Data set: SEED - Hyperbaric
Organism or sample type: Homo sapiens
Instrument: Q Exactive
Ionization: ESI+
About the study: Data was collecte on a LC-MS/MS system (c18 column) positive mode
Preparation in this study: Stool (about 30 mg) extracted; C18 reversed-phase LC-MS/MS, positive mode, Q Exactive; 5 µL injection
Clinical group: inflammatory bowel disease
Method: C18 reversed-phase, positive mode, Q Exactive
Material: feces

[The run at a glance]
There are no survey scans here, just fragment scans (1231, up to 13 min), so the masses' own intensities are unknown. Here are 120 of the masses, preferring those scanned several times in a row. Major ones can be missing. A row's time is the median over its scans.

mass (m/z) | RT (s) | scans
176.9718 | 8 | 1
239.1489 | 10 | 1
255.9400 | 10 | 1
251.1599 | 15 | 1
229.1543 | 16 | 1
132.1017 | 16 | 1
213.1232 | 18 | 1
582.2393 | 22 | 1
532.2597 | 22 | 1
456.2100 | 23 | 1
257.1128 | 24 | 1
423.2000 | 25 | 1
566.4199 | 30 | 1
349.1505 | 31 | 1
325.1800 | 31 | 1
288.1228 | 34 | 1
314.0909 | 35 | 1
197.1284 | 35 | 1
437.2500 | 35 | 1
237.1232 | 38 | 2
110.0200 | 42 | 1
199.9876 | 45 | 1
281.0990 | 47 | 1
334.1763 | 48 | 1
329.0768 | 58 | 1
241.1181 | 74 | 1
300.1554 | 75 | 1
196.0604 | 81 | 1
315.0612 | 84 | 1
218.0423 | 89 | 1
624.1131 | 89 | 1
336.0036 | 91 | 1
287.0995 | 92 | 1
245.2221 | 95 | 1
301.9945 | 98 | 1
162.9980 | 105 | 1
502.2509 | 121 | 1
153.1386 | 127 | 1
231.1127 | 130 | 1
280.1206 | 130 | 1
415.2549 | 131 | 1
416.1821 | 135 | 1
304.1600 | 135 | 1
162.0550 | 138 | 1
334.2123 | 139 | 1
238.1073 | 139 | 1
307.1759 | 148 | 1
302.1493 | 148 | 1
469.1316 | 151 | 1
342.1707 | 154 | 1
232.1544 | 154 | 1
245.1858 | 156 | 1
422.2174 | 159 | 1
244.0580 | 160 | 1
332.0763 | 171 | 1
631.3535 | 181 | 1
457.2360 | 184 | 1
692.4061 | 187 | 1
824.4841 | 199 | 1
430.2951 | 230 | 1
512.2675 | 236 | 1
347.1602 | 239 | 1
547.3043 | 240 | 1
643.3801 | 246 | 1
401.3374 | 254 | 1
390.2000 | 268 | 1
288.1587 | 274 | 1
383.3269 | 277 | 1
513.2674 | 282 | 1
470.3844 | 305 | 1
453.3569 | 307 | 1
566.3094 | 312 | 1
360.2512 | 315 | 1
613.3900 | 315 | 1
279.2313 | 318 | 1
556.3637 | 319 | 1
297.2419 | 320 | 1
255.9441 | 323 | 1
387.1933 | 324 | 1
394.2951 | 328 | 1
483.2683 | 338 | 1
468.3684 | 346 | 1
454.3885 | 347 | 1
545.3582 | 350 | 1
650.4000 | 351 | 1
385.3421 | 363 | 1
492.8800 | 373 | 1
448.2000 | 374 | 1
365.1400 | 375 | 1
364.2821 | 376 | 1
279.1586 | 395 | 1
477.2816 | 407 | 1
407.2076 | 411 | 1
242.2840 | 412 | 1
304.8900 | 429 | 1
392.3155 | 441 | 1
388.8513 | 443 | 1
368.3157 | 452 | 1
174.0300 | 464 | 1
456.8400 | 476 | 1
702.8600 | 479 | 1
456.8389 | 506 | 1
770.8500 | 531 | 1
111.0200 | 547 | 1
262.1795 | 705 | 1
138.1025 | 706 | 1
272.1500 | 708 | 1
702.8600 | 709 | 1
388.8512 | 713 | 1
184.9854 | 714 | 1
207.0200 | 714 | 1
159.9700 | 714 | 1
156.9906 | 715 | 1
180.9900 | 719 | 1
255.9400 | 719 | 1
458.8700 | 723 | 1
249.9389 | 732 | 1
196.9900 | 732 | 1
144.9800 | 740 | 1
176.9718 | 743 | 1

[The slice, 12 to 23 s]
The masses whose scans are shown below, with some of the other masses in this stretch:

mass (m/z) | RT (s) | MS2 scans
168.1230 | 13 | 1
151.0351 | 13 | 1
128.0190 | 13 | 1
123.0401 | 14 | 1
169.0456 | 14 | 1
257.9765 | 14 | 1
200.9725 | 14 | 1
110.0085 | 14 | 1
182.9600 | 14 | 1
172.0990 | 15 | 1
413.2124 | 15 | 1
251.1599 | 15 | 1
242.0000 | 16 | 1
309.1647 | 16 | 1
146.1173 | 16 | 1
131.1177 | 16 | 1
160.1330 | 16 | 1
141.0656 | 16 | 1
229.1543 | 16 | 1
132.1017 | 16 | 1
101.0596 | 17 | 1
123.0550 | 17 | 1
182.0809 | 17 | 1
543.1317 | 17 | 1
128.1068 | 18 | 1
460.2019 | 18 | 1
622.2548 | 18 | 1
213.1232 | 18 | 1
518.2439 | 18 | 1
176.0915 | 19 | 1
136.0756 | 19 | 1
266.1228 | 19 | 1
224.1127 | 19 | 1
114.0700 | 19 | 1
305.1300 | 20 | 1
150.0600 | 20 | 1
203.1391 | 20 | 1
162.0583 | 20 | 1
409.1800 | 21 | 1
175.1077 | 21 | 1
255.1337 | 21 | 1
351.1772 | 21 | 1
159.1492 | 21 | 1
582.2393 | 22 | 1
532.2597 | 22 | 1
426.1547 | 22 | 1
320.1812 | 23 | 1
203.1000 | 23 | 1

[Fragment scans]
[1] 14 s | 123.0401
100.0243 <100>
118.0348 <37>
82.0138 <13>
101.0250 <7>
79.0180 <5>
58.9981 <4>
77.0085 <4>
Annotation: Probably not a sample metabolite as such: magnesium adduct ion, MgC4H7N2O+.

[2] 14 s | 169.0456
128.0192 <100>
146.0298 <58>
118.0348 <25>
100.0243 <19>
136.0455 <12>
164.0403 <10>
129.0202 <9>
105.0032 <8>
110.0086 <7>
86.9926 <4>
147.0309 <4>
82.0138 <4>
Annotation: Probably not a sample metabolite as such: magnesium adduct ion, MgC5H9N2O3+. A better scan would help confirm this.

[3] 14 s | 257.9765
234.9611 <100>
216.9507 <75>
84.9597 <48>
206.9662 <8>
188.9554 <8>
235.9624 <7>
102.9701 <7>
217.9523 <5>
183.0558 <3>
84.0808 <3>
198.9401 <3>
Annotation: Likely inorganic or metal-containing ion.

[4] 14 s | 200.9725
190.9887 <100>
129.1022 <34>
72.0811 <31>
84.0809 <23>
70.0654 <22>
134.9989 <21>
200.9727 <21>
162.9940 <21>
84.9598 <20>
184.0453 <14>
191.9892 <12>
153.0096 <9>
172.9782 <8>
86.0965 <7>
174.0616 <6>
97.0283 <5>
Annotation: Probably not a sample metabolite as such: magnesium adduct ion, MgC8H3NO2S+.

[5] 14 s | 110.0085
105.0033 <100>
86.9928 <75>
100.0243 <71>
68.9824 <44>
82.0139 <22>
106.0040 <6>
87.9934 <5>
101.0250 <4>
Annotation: Probably not a sample metabolite as such: magnesium adduct ion, MgC3H4NO2+.

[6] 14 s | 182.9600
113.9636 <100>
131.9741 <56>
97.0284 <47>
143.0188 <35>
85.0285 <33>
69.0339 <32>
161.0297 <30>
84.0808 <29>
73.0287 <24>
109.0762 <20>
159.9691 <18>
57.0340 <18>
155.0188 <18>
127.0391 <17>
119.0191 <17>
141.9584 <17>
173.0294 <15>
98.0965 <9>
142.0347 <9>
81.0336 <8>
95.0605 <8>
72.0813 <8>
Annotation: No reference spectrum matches. No formula scored well.

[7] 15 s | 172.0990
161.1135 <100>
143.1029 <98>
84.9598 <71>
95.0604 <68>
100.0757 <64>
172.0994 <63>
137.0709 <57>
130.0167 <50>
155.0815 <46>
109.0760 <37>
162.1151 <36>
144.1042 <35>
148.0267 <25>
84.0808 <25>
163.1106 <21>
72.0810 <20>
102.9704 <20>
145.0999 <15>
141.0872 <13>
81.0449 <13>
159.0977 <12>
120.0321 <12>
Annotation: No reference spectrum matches. No formula scored well. Small ions: 109.0760 C6H9N2+, 95.0604 C5H7N2+, 72.0810 C4H10N+.

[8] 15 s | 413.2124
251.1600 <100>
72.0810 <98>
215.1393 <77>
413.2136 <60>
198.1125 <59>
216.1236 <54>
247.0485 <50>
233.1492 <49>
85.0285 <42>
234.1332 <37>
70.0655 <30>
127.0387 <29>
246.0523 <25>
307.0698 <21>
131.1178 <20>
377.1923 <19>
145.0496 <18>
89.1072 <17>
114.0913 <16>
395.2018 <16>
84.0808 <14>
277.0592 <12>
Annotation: Tentative composition C16H33N2O10+.
Assigned peaks: m/z 70.0655 C4H8N+ | m/z 72.0810 C4H10N+ | m/z 84.0808 C5H10N+ | m/z 85.0285 C4H5O2+ | m/z 89.1072 C4H13N2+ | m/z 114.0913 C6H12NO+ | m/z 127.0387 C6H7O3+ | m/z 131.1178 C6H15N2O+ | m/z 145.0496 C6H9O4+ | m/z 198.1125 C10H16NO3+ | m/z 215.1393 C10H19N2O3+ | m/z 216.1236 C10H18NO4+ | m/z 233.1492 C10H21N2O4+ | m/z 234.1332 C10H20NO5+ | m/z 251.1600 C10H23N2O5+ | m/z 377.1923 C16H29N2O8+ (loss of 2 H2O) | m/z 395.2018 C16H31N2O9+ (loss of H2O) | m/z 413.2136 C16H33N2O10+ precursor

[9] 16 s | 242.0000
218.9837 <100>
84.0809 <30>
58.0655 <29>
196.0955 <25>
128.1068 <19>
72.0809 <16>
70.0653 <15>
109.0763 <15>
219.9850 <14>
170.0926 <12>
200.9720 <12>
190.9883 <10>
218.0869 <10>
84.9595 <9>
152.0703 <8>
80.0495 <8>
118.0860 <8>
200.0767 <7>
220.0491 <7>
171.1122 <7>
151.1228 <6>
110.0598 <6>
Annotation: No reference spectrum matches. No formula scored well.

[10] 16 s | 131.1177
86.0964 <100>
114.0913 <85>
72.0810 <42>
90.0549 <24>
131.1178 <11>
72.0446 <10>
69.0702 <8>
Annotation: Composition C6H15N2O+; not identified further. A better scan would help confirm this.
Assigned peaks: m/z 69.0702 C5H9+ (loss of CH6N2O) | m/z 72.0446 C3H6NO+ (loss of C3H9N) | m/z 72.0810 C4H10N+ (loss of C2H5NO) | m/z 86.0964 C5H12N+ (loss of CH3NO) | m/z 114.0913 C6H12NO+ (loss of NH3) | m/z 131.1178 C6H15N2O+ precursor

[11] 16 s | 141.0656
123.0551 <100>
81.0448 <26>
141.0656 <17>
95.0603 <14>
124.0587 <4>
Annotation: [M+H]+ of C6H8N2O2; best candidate, uncertain: imidazole propionate, O=C(O)CCc1c[nH]cn1. Class: Azoles.
Candidates for C6H8N2O2 [M+H]+, with the chance of each: imidazole propionate, O=C(O)CCc1c[nH]cn1: 53% | 2-(1,2-dihydropyrazin-2-yl)acetic acid, O=C(O)CC1C=NC=CN1: 5% | not listed: 42%
Assigned peaks: m/z 81.0448 C4H5N2+ (loss of C2H4O2) | m/z 95.0603 C5H7N2+ (loss of CH2O2) | m/z 123.0551 C6H7N2O+ (loss of H2O) | m/z 141.0656 C6H9N2O2+ precursor

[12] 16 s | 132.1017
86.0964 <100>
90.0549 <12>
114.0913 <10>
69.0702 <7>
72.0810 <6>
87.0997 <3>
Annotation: [M+H]+ of C6H13NO2; a weak lead is Leucine, CC(C)CC(N)C(=O)O or something close to it. Class: Carboxylic acids and derivatives.
Assigned peaks: m/z 69.0702 C5H9+ (loss of CH5NO2) | m/z 72.0810 C4H10N+ (loss of C2H4O2) | m/z 86.0964 C5H12N+ (loss of CH2O2) | m/z 90.0549 C3H8NO2+ (loss of C3H6) | m/z 114.0913 C6H12NO+ (loss of H2O)

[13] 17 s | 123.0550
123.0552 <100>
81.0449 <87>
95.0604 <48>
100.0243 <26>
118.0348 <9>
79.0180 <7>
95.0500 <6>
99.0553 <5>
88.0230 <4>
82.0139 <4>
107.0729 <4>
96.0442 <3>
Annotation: Comes out with scan 11, and together they fit one molecule, C6H8N2O2, as [M+H]+ there and [M+H-H2O]+ here. The ion is then C6H7N2O+.
Candidates, with the chance of each: 2-Acetylpyrazine, CC(=O)c1cnccn1 as [M+H]+: 40% | imidazole propionate, O=C(O)CCc1c[nH]cn1 as [M+H-H2O]+: 7% | not listed: 53%
Assigned peaks: m/z 79.0180 C5H3O+ (loss of CH4N2) | m/z 81.0449 C4H5N2+ (loss of C2H2O) | m/z 95.0604 C5H7N2+ (loss of CO) | m/z 123.0552 C6H7N2O+ precursor

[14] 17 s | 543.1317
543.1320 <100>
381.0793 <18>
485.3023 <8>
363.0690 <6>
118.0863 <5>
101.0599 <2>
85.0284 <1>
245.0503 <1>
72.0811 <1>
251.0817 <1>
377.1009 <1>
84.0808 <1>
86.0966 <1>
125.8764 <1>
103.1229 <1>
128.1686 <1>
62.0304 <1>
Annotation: Tentative composition C21H28NaO15+.
Assigned peaks: m/z 85.0284 C4H5O2+ | m/z 101.0599 C5H9O2+ | m/z 245.0503 C6H13O10+ | m/z 363.0690 C15H16NaO9+ | m/z 381.0793 C15H18NaO10+ | m/z 543.1320 C21H28NaO15+ precursor

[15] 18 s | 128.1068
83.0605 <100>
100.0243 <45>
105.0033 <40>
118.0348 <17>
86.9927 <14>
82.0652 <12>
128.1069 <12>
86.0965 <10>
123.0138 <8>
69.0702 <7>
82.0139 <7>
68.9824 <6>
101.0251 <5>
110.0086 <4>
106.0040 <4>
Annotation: Tentative composition C7H14NO+. Some main peaks are unassigned, so the spectrum may be mixed.

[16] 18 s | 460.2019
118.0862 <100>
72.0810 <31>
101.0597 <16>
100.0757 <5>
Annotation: Tentative composition C17H34NO13+. This ion alone may not settle the call.
Assigned peaks: m/z 72.0810 C4H10N+ | m/z 100.0757 C5H10NO+ | m/z 101.0597 C5H9O2+ | m/z 118.0862 C5H12NO2+

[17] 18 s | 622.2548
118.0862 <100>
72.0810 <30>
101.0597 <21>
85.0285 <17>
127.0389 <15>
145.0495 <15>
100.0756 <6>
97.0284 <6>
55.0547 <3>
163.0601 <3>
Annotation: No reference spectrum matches. Formula candidates: C23H44NO18+ 0.67. Assuming C23H44NO18+: fragments: 145.0495 C6H9O4+, 127.0389 C6H7O3+, 118.0862 C5H12NO2+, 101.0597 C5H9O2+, 100.0756 C5H10NO+, 97.0284 C5H5O2+, 85.0285 C4H5O2+, 72.0810 C4H10N+.

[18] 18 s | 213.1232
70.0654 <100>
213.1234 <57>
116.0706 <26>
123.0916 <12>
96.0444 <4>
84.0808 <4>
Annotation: Likely Pro-Pro, O=C(O)C1CCCN1C(=O)C1CCCN1 or a close isomer (C10H16N2O3, [M+H]+). Class: Carboxylic acids and derivatives.
Assigned peaks: m/z 70.0654 C4H8N+ | m/z 84.0808 C5H10N+ | m/z 96.0444 C5H6NO+ | m/z 116.0706 C5H10NO2+ (loss of C5H7NO) | m/z 123.0916 C7H11N2+ (loss of C3H6O3) | m/z 213.1234 C10H17N2O3+ precursor

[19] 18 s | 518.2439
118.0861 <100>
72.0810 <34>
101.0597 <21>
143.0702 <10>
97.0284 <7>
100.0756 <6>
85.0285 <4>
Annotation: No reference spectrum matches. Formula candidates: C20H40NO14+ 0.87; C33H32N3O3+ 0.08. Assuming C20H40NO14+: assigned product ions: 143.0702 C7H11O3+, 101.0597 C5H9O2+, 97.0284 C5H5O2+.

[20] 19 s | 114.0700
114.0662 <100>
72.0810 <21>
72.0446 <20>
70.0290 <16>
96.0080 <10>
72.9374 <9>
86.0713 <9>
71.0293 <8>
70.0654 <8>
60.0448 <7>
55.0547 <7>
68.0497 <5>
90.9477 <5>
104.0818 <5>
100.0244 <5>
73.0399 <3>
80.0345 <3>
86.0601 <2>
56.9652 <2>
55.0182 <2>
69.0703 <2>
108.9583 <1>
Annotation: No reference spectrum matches. No formula scored well. Small ions: 55.0547 C4H7+.

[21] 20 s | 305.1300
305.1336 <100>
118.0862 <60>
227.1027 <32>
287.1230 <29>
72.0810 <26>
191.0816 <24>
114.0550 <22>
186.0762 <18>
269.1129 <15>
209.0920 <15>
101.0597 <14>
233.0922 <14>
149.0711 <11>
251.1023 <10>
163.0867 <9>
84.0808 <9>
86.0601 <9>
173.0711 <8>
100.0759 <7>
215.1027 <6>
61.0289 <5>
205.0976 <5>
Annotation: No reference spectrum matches. No formula scored well. Small ions: 118.0862 C5H12NO2+, 114.0550 C5H8NO2+, 101.0597 C5H9O2+, 100.0759 C5H10NO+, 86.0601 C4H8NO+, 84.0808 C5H10N+, 72.0810 C4H10N+, 61.0289 C2H5O2+.

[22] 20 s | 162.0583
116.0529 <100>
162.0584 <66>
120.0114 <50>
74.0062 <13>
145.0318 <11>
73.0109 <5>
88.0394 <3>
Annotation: [M+H]+ of C6H11NO2S; best candidate, uncertain: S-allyl-L-cysteine, C=CCSCC(N)C(=O)O. Class: Carboxylic acids and derivatives.
Candidates for C6H11NO2S [M+H]+, with the chance of each: S-allyl-L-cysteine, C=CCSCC(N)C(=O)O: 58% | 6-methylthiomorpholine-3-carboxylic acid, CC1CNC(C(=O)O)CS1: 5% | 5-methylthiomorpholine-3-carboxylic acid, CC1CSCC(C(=O)O)N1: 3% | not listed: 34%
Assigned peaks: m/z 73.0109 C3H5S+ (loss of C3H7NO2) | m/z 74.0062 C2H4NS+ (loss of C4H8O2) | m/z 116.0529 C5H10NS+ (loss of CH2O2) | m/z 120.0114 C3H6NO2S+ (loss of C3H6) | m/z 145.0318 C6H9O2S+ (loss of NH3) | m/z 162.0584 C6H12NO2S+ precursor

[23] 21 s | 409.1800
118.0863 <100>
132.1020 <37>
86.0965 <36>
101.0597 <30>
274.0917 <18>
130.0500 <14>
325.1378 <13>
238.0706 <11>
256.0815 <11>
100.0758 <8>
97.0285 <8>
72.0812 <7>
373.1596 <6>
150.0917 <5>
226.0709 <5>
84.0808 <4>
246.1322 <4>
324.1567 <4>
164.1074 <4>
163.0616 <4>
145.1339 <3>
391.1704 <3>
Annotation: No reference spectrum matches. No formula scored well. Small ions: 150.0917 C9H12NO+, 132.1020 C6H14NO2+, 130.0500 C5H8NO3+, 118.0863 C5H12NO2+, 101.0597 C5H9O2+, 100.0758 C5H10NO+, 97.0285 C5H5O2+, 86.0965 C5H12N+, 72.0812 C4H10N+. Often a marker: 86.0965 (leucine or isoleucine immonium); isomers are possible.

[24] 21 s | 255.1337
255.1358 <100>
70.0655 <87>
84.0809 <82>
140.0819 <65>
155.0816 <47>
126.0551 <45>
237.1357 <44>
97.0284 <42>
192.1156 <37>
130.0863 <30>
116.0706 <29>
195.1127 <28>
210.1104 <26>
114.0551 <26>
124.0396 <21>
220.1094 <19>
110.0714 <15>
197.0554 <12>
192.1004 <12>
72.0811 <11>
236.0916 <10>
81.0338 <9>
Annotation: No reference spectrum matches. No formula scored well. Precursor loses C2H4O2 to 195.1127. Small ions: 155.0816 C7H11N2O2+, 130.0863 C6H12NO2+, 126.0551 C6H8NO2+, 124.0396 C6H6NO2+, 116.0706 C5H10NO2+, 114.0551 C5H8NO2+, 110.0714 C5H8N3+, 97.0284 C5H5O2+, 84.0809 C5H10N+, 81.0338 C5H5O+, 72.0811 C4H10N+, 70.0655 C4H8N+. Often a marker: 110.0714 (histidine immonium), 84.0809 (lysine or pipecolate immonium), 70.0655 (proline immonium); isomers are possible.

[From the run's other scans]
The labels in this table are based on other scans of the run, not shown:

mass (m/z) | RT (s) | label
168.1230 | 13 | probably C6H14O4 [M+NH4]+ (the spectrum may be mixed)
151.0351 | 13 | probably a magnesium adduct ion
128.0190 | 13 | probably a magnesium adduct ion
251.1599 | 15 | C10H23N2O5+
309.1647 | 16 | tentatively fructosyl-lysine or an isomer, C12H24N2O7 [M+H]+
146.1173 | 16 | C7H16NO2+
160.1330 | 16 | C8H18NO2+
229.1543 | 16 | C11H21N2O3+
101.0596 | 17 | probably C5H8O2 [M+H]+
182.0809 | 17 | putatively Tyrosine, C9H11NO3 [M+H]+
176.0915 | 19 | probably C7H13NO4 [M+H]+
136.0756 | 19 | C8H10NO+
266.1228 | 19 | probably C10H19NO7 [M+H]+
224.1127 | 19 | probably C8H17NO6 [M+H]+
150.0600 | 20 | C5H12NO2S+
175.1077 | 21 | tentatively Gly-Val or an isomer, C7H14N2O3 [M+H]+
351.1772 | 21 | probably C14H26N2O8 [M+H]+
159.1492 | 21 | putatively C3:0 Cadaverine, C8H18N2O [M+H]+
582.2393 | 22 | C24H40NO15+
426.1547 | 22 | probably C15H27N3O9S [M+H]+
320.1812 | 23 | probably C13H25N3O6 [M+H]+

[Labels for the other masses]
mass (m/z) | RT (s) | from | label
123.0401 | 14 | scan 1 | probably a magnesium adduct ion
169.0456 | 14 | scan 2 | probably a magnesium adduct ion
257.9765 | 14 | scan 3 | probably an inorganic or metal-containing ion
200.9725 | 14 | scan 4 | probably a magnesium adduct ion
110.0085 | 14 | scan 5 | probably a magnesium adduct ion
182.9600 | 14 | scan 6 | unassigned
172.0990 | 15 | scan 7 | unassigned
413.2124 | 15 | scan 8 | tentatively C16H33N2O10+
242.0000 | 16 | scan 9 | unassigned
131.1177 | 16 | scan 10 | probably C6H15N2O+
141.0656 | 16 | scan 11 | tentatively imidazole propionate, C6H8N2O2 [M+H]+
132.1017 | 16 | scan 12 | tentatively Leucine or an isomer, C6H13NO2 [M+H]+
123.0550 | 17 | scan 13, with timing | probably [M+H-H2O]+ of the molecule that gives 141.0656 (tentatively imidazole propionate)
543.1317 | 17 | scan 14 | tentatively C21H28NaO15+
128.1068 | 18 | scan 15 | tentatively C7H14NO+ (the spectrum may be mixed)
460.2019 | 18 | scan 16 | tentatively C17H34NO13+
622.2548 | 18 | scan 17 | unassigned
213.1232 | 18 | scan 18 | likely Pro-Pro or an isomer, C10H16N2O3 [M+H]+
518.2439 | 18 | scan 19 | unassigned
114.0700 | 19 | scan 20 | unassigned
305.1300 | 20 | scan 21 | unassigned
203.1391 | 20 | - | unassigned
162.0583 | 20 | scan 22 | tentatively S-allyl-L-cysteine, C6H11NO2S [M+H]+
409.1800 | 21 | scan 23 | unassigned
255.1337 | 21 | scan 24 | unassigned
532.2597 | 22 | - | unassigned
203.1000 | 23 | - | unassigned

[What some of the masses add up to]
- At 16 s, 2 masses probably come from one molecule, tentatively imidazole propionate (C6H8N2O2): 141.0656 [M+H]+ and 123.0550 [M+H-H2O]+.